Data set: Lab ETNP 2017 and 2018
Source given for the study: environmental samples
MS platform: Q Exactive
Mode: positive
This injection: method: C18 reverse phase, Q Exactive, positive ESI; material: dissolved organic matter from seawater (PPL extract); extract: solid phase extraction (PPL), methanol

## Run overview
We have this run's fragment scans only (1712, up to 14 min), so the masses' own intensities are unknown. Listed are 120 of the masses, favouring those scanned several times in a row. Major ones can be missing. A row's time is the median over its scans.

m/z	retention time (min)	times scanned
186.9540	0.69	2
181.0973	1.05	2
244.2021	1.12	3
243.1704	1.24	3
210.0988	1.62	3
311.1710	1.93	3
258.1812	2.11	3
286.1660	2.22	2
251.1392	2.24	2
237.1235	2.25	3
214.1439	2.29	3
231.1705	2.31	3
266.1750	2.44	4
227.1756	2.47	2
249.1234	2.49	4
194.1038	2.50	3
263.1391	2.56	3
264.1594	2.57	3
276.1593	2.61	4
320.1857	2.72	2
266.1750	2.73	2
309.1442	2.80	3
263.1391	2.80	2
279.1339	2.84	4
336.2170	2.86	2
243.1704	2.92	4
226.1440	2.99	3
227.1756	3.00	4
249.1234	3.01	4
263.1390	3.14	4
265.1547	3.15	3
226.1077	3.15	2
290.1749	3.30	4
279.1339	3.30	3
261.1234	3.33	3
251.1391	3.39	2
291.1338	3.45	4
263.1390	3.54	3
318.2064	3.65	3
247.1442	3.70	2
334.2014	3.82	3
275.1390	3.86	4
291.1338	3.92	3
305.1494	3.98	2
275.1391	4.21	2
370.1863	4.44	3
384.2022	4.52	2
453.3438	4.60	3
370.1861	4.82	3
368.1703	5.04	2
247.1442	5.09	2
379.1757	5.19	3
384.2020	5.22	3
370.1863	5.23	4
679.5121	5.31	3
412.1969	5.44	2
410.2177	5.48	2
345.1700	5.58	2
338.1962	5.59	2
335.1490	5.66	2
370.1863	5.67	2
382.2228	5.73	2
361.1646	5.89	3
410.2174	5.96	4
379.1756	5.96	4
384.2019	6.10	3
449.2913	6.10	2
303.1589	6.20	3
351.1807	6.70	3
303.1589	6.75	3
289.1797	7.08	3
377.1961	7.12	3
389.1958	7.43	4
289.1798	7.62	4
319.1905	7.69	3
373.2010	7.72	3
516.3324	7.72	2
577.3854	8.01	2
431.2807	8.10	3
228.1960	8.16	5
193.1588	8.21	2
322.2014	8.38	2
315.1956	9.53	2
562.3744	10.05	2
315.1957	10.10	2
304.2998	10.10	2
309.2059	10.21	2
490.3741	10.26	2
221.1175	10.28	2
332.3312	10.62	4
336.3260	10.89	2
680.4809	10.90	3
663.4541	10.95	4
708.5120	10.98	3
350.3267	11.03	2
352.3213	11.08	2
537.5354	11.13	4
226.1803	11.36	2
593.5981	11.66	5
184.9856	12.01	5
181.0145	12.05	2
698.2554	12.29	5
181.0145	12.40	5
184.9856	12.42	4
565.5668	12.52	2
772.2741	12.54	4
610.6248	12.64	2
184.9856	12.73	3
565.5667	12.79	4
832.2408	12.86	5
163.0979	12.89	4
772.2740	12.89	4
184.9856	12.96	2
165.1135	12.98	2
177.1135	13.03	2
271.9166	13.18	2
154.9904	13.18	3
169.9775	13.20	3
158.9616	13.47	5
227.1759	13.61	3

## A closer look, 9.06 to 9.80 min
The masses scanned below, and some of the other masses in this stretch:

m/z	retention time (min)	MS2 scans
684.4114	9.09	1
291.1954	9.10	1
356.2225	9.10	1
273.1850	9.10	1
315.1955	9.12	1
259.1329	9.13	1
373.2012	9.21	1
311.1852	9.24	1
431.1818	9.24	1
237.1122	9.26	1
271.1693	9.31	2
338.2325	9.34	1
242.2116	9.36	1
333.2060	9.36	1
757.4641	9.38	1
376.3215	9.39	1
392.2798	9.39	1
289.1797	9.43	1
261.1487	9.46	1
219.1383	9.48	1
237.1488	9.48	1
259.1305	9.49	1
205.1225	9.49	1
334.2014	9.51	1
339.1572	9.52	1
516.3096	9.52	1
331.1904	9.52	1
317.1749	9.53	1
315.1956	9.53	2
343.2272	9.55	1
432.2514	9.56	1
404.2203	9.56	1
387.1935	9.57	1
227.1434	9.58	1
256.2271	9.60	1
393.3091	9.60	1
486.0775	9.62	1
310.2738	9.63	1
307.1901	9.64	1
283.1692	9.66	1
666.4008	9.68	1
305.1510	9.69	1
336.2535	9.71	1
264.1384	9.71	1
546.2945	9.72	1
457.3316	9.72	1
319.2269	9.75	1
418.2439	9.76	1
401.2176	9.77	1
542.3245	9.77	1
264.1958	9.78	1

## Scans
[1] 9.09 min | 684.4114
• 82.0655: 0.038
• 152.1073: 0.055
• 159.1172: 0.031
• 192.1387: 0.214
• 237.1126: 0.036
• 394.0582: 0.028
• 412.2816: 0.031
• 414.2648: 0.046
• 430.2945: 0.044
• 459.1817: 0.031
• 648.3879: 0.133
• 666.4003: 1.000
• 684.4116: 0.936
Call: Neutral losses: H2O to 666.4003. Candidate ion formulas, none certain: C39H58NO9+ 0.86. If right, neutral C39H57NO9, [M+H]+. Under C39H58NO9+: fragments: 666.4003 C39H56NO8+, 192.1387 C12H18NO+. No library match.

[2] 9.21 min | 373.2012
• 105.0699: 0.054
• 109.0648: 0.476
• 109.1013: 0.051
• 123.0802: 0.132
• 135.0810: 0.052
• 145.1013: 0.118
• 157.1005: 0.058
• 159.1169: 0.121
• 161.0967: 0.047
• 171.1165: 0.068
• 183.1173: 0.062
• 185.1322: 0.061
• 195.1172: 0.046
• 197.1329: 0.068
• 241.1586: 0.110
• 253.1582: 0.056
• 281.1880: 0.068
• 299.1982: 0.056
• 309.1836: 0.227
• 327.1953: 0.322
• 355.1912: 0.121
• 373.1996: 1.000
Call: Neutral losses: H2O to 355.1912, CH2O2 to 327.1953, C5H8O4 to 241.1586. Fragments: 327.1953 C21H27O3+, 109.0648 C7H9O+. C22H29O5+; most likely C22H28O5 as [M+H]+. No structure assigned.

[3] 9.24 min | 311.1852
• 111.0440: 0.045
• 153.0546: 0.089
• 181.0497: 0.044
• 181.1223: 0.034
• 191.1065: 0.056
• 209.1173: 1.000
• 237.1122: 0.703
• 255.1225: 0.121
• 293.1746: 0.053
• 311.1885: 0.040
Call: Neutral losses: C4H8 to 255.1225. Peaks explained: 237.1122 C13H17O4+, 209.1173 C12H17O3+. C17H27O5+; most likely C17H26O5 as [M+H]+. No structure assigned.

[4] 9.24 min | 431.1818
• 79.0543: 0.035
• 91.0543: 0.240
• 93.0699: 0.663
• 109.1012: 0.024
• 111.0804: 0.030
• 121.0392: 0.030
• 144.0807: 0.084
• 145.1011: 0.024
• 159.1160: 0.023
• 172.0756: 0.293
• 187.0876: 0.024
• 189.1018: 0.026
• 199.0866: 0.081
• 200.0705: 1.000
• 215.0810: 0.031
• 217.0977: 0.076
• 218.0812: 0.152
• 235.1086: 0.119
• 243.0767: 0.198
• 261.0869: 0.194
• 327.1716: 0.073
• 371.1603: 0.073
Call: Candidate ion formulas, none certain: C22H27N2O7+ 0.65. If right, neutral C22H26N2O7, [M+H]+. Under C22H27N2O7+: assigned product ions: 200.0705 C12H10NO2+, 172.0756 C11H10NO+, 93.0699 C7H9+, 91.0543 C7H7+. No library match.

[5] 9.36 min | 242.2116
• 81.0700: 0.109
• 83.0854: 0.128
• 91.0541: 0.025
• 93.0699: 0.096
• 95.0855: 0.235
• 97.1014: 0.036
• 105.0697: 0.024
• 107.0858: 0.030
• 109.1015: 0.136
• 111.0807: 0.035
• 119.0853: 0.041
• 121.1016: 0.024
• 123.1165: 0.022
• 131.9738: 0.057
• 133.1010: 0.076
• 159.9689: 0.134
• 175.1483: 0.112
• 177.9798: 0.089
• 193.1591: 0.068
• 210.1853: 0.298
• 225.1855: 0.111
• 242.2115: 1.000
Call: Neutral losses: NH3 to 225.1855, CH4O to 210.1853. Assigned ions: 210.1853 C13H24NO+, 95.0855 C7H11+. C14H28NO2+; most likely C14H27NO2 as [M+H]+. No structure assigned.
Candidates for C14H27NO2 [M+H]+, with the chance of each: methyl (Z)-13-aminotridec-8-enoate, COC(=O)CCCCCCC=CCCCCN 0.44; methyl 2-[1-(aminomethyl)-4-tert-butylcyclohexyl]acetate, COC(=O)CC1(CN)CCC(C(C)(C)C)CC1 0.05; something else 0.51

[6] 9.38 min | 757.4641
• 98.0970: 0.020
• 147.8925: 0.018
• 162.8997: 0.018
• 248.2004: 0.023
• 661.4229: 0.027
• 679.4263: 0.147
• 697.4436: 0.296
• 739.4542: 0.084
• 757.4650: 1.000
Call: Neutral losses: H2O to 739.4542, C2H4O2 to 697.4436. Peaks explained: 739.4542 C42H63N2O9+, 697.4436 C40H61N2O8+, 661.4229 C40H57N2O6+, 248.2004 C16H26NO+, 98.0970 C6H12N+. C42H65N2O10+; most likely C42H64N2O10 as [M+H]+. No structure assigned.
Candidates for C42H64N2O10 [M+H]+, with the chance of each: CNCCNCC1(O)C2OC(=O)C=C2C2C(CC3(O)C2(C)CCC2C3(O)CC3CC(C(C)C4CCCC4)CCC4C(O)CCC2(C=O)C34OC(C)=O)C1O (in silico) 0.05; CNCCNCC1(O)C2OC(=O)C=C2C2C(CC3(OC(C)=O)C2(C)CCC2C3(O)CC3CC(C(C)C4CCCC4)CCC4C(O)CCC2(C=O)C34O)C1O (in silico) 0.03; CNCCNCC1(O)C2OC(=O)C=C2C2C(CC3(O)C2(C)CCC2C3(O)CC3CC(C(C)C4CCCC4)CCC4C(OC(C)=O)CCC2(C=O)C34O)C1O (in silico) 0.03; something else 0.89

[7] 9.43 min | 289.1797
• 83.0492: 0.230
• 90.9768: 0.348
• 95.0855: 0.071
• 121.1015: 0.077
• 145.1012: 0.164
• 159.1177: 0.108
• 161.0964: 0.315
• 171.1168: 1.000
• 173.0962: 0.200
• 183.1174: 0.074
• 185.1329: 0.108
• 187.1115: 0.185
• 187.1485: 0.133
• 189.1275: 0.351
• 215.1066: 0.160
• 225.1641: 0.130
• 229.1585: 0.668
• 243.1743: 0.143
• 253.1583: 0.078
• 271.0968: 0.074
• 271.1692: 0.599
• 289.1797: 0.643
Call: Assigned ions: 271.1692 C18H23O2+, 229.1585 C16H21O+, 189.1275 C13H17O+, 171.1168 C13H15+. The ion is C18H25O3+.

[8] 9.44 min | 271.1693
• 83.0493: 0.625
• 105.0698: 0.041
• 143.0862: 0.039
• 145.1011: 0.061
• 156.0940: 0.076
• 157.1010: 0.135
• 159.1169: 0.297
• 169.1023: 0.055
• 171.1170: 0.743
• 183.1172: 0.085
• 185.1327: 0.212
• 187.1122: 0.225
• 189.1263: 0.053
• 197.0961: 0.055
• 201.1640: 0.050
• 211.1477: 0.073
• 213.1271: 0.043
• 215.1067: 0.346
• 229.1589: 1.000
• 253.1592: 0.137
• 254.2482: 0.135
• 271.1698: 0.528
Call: Assigned product ions: 229.1589 C16H21O+, 171.1170 C13H15+, 83.0493 C5H7O+. The ion is C18H23O2+.

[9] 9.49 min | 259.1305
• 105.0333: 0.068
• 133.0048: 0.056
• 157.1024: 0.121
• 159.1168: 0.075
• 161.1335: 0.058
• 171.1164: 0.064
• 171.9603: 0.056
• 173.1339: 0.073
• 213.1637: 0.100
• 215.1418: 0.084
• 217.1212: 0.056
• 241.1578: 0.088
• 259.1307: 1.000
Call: Neutral losses: CO2 to 215.1418. The ion is C14H20NaO3+. This ion alone may not settle the call.

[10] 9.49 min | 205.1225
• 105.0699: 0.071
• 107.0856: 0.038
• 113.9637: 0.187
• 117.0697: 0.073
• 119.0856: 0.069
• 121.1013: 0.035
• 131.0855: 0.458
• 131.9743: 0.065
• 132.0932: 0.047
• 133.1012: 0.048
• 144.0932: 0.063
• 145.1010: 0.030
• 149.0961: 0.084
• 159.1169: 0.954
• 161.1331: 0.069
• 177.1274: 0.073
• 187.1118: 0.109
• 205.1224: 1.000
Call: Peaks explained: 187.1118 C13H15O+, 159.1169 C12H15+, 131.0855 C10H11+. The ion is C13H17O2+.

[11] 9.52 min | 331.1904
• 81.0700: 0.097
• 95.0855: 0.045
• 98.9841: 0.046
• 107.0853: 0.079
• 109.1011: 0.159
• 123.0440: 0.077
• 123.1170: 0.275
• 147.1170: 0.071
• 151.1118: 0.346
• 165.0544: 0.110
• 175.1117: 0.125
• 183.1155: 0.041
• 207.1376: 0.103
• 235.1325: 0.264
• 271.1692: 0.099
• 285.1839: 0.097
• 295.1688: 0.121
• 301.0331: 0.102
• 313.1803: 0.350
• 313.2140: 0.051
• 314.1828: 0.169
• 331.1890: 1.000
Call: Fragment formulas: 313.1803 C20H25O3+, 151.1118 C10H15O+. The ion is C20H27O4+.

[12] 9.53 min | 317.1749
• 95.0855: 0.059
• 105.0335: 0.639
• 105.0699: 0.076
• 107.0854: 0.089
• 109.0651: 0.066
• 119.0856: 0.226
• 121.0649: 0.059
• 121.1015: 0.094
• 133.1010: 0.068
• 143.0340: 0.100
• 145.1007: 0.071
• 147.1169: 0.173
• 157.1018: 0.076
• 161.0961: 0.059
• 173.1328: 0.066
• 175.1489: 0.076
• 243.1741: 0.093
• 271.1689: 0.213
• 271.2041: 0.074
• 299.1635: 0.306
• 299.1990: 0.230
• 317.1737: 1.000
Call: Fragment formulas: 299.1635 C19H23O3+, 271.1689 C18H23O2+, 147.1169 C11H15+, 143.0340 C6H7O4+, 119.0856 C9H11+, 105.0335 C7H5O+. The ion is C19H25O4+.

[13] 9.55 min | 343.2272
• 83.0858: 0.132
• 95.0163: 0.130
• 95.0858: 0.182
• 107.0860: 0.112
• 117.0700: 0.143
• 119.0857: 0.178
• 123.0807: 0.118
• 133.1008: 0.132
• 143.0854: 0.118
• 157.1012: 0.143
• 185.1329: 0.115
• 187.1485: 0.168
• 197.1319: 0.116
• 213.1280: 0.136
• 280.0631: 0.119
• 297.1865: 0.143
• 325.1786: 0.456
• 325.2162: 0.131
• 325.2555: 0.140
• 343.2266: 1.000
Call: Neutral losses: H2O to 325.2162. Assigned ions: 213.1280 C15H17O+, 187.1485 C14H19+, 157.1012 C12H13+, 119.0857 C9H11+, 117.0700 C9H9+, 95.0858 C7H11+. The ion is C22H31O3+.

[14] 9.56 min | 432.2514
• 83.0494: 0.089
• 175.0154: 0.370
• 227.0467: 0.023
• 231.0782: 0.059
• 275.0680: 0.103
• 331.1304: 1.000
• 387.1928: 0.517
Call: Neutral losses: C2H7N to 387.1928. Candidate ion formulas, none certain: C21H39NO6P+ 0.57. Under C21H39NO6P+: peaks explained: 387.1928 C19H32O6P+, 331.1304 C15H24O6P+, 175.0154 C6H8O4P+. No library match.

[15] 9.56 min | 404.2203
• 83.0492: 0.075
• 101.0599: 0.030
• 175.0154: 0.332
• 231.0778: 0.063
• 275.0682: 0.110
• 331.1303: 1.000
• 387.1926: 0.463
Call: Likely metal adduct ion.

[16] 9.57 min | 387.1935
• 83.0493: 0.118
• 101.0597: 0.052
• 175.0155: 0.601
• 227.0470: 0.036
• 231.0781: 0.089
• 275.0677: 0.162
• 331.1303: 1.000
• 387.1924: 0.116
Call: Neutral losses: C4H8 to 331.1303. Fragments: 101.0597 C5H9O2+, 83.0493 C5H7O+. Best ion formula, uncertain: C21H27N2O5+.

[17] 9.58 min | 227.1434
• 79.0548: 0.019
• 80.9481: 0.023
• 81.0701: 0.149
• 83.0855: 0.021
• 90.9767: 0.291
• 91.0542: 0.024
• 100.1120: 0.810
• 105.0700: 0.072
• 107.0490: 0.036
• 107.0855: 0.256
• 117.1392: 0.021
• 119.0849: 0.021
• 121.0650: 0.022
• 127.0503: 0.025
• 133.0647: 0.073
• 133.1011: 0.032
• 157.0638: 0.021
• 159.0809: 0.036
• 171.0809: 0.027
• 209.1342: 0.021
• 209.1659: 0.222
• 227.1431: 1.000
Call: The ion is C16H19O+. A better scan would help confirm this.

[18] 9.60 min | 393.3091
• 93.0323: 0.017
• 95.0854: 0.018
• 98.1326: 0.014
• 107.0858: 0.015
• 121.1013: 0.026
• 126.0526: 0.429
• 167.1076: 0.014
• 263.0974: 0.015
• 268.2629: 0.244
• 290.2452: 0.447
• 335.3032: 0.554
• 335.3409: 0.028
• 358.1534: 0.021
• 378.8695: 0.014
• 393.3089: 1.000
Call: Peaks explained: 335.3032 C19H40N2NaO+, 290.2452 C17H33NNaO+, 268.2629 C17H34NO+, 126.0526 C4H9NNaO2+, 121.1013 C9H13+. Likely Myristamidopropyl betaine, CCCCCCCCCCCCCC(=O)NCCC[N+](C)(C)CC(=O)[O-] or a close isomer (C21H42N2O3, [M+Na]+).

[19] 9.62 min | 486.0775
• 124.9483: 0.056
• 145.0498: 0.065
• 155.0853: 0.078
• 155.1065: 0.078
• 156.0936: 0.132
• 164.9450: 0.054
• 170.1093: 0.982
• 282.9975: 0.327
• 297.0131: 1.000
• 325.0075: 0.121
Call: Neutral losses: C8H13NO5 to 282.9975. Low-mass fragments fit 155.1065 C9H15O2+, 155.0853 C12H11+, 145.0498 C6H9O4+. Candidate ion formulas, none certain: C17H22NNaO12P+ 0.74; C12H26NO15P2+ 0.18. If right, neutral C17H22NO12P, [M+Na]+. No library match.

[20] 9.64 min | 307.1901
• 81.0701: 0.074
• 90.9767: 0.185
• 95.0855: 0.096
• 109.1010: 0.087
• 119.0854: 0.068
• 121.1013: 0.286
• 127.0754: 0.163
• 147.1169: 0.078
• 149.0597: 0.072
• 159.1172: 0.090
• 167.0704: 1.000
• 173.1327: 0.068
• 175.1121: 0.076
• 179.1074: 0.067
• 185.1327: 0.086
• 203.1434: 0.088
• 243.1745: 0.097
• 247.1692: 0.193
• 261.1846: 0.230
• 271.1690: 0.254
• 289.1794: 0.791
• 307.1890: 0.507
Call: Peaks explained: 289.1794 C18H25O3+, 167.0704 C9H11O3+, 121.1013 C9H13+. The ion is C18H27O4+.

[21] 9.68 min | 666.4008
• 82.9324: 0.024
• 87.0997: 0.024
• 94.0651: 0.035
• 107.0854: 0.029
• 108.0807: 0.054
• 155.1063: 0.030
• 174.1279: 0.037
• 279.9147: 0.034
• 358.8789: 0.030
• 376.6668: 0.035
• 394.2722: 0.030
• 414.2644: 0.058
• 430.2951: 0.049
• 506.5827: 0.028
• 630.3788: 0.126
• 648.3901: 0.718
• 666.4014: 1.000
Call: Neutral losses: H2O to 648.3901, 2 H2O to 630.3788. Fragments: 648.3901 C39H54NO7+, 630.3788 C39H52NO6+, 430.2951 C26H40NO4+, 414.2644 C25H36NO4+, 174.1279 C12H16N+, 108.0807 C7H10N+. Best ion formula, uncertain: C39H56NO8+.

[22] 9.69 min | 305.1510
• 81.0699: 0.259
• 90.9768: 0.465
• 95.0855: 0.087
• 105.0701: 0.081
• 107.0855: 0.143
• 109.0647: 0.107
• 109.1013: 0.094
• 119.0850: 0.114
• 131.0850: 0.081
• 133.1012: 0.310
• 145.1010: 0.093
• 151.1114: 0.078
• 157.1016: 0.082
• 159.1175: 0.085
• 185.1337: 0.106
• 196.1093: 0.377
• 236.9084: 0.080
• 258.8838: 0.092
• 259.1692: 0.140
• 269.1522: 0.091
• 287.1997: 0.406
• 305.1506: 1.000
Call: The ion is C19H22NaO2+. This ion alone may not settle the call.

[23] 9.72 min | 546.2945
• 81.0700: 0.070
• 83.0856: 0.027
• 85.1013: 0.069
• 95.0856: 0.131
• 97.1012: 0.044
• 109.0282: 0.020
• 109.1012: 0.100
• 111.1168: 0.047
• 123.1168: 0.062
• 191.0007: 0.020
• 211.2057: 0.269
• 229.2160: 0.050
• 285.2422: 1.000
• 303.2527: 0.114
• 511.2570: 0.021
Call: Peaks explained: 285.2422 C17H33O3+, 211.2057 C14H27O+, 95.0856 C7H11+. A weak lead: SQMG 14:0, C23H44O11S, [M+NH4]+.

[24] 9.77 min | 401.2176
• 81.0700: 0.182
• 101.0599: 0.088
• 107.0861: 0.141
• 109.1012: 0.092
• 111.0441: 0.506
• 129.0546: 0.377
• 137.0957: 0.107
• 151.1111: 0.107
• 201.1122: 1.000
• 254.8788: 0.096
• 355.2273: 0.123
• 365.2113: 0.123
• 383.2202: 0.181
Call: Possibly a dimer of the ion at 201.1122. Candidate ion formulas, none certain: C20H33O8+ 0.73. If right, neutral C20H32O8, [M+H]+. Under C20H33O8+: fragment formulas: 201.1122 C10H17O4+, 137.0957 C9H13O+, 129.0546 C6H9O3+, 111.0441 C6H7O2+, 107.0861 C8H11+, 81.0700 C6H9+. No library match.

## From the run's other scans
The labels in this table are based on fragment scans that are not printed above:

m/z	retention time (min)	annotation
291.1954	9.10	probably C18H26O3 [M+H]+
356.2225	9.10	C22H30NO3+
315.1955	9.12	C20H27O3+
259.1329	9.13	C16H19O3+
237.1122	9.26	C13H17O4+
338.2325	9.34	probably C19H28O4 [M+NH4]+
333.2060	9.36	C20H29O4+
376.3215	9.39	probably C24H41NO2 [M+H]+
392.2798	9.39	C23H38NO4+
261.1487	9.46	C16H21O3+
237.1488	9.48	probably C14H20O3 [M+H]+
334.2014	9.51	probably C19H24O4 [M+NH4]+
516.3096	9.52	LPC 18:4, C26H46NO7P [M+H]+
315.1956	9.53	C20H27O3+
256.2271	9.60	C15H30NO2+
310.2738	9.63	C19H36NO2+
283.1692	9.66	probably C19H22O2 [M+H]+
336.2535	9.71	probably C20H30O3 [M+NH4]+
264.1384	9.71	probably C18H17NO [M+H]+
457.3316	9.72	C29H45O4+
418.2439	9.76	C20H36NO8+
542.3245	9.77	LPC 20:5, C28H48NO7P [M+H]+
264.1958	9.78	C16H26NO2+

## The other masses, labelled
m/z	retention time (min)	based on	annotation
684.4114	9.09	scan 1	unknown
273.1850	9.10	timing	probably [M+H-H2O]+ of the molecule that gives 291.1954 (C18H26O3)
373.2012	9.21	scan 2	probably C22H28O5 [M+H]+
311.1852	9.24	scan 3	probably C17H26O5 [M+H]+
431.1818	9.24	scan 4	unknown
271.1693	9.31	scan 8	C18H23O2+
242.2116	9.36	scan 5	probably C14H27NO2 [M+H]+
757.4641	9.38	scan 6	probably C42H64N2O10 [M+H]+
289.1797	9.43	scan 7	C18H25O3+
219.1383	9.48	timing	probably [M+H-H2O]+ of the molecule that gives 237.1488 (C14H20O3)
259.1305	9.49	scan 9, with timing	probably [M+Na]+ of the molecule that gives 237.1488 (C14H20O3)
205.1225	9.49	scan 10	C13H17O2+
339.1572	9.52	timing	probably [M+Na]+ of the molecule that gives 334.2014 (C19H24O4)
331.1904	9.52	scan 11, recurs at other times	C20H27O4+ (perhaps background, or a peak's tail)
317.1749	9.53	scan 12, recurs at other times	C19H25O4+ (perhaps background, or a peak's tail)
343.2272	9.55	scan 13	C22H31O3+
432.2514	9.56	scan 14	unknown
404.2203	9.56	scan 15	probably a metal adduct ion
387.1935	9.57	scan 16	tentatively C21H27N2O5+
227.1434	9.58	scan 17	probably C16H19O+
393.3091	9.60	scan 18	likely Myristamidopropyl betaine or an isomer, C21H42N2O3 [M+Na]+, usually a lab contaminant
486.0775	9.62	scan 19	unknown
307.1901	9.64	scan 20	C18H27O4+
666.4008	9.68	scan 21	tentatively C39H56NO8+
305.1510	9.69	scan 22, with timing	probably [M+Na]+ of the molecule that gives 283.1692 (C19H22O2)
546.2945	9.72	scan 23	tentatively SQMG 14:0, C23H44O11S [M+NH4]+
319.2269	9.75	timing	probably [M+H]+ of the molecule that gives 336.2535 (C20H30O3)
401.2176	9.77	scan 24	unknown

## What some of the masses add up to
- At 9.10 min, 2 masses probably come from one molecule, C18H26O3: 291.1954 [M+H]+ and 273.1850 [M+H-H2O]+.
- At 9.48 min, 3 masses probably come from one molecule, C14H20O3: 237.1488 [M+H]+, 259.1305 [M+Na]+ and 219.1383 [M+H-H2O]+.
- At 9.51 min, 2 masses probably come from one molecule, C19H24O4: 334.2014 [M+NH4]+ and 339.1572 [M+Na]+.
- At 9.66 min, 2 masses probably come from one molecule, C19H22O2: 283.1692 [M+H]+ and 305.1510 [M+Na]+.
- At 9.71 min, 2 masses probably come from one molecule, C20H30O3: 336.2535 [M+NH4]+ and 319.2269 [M+H]+.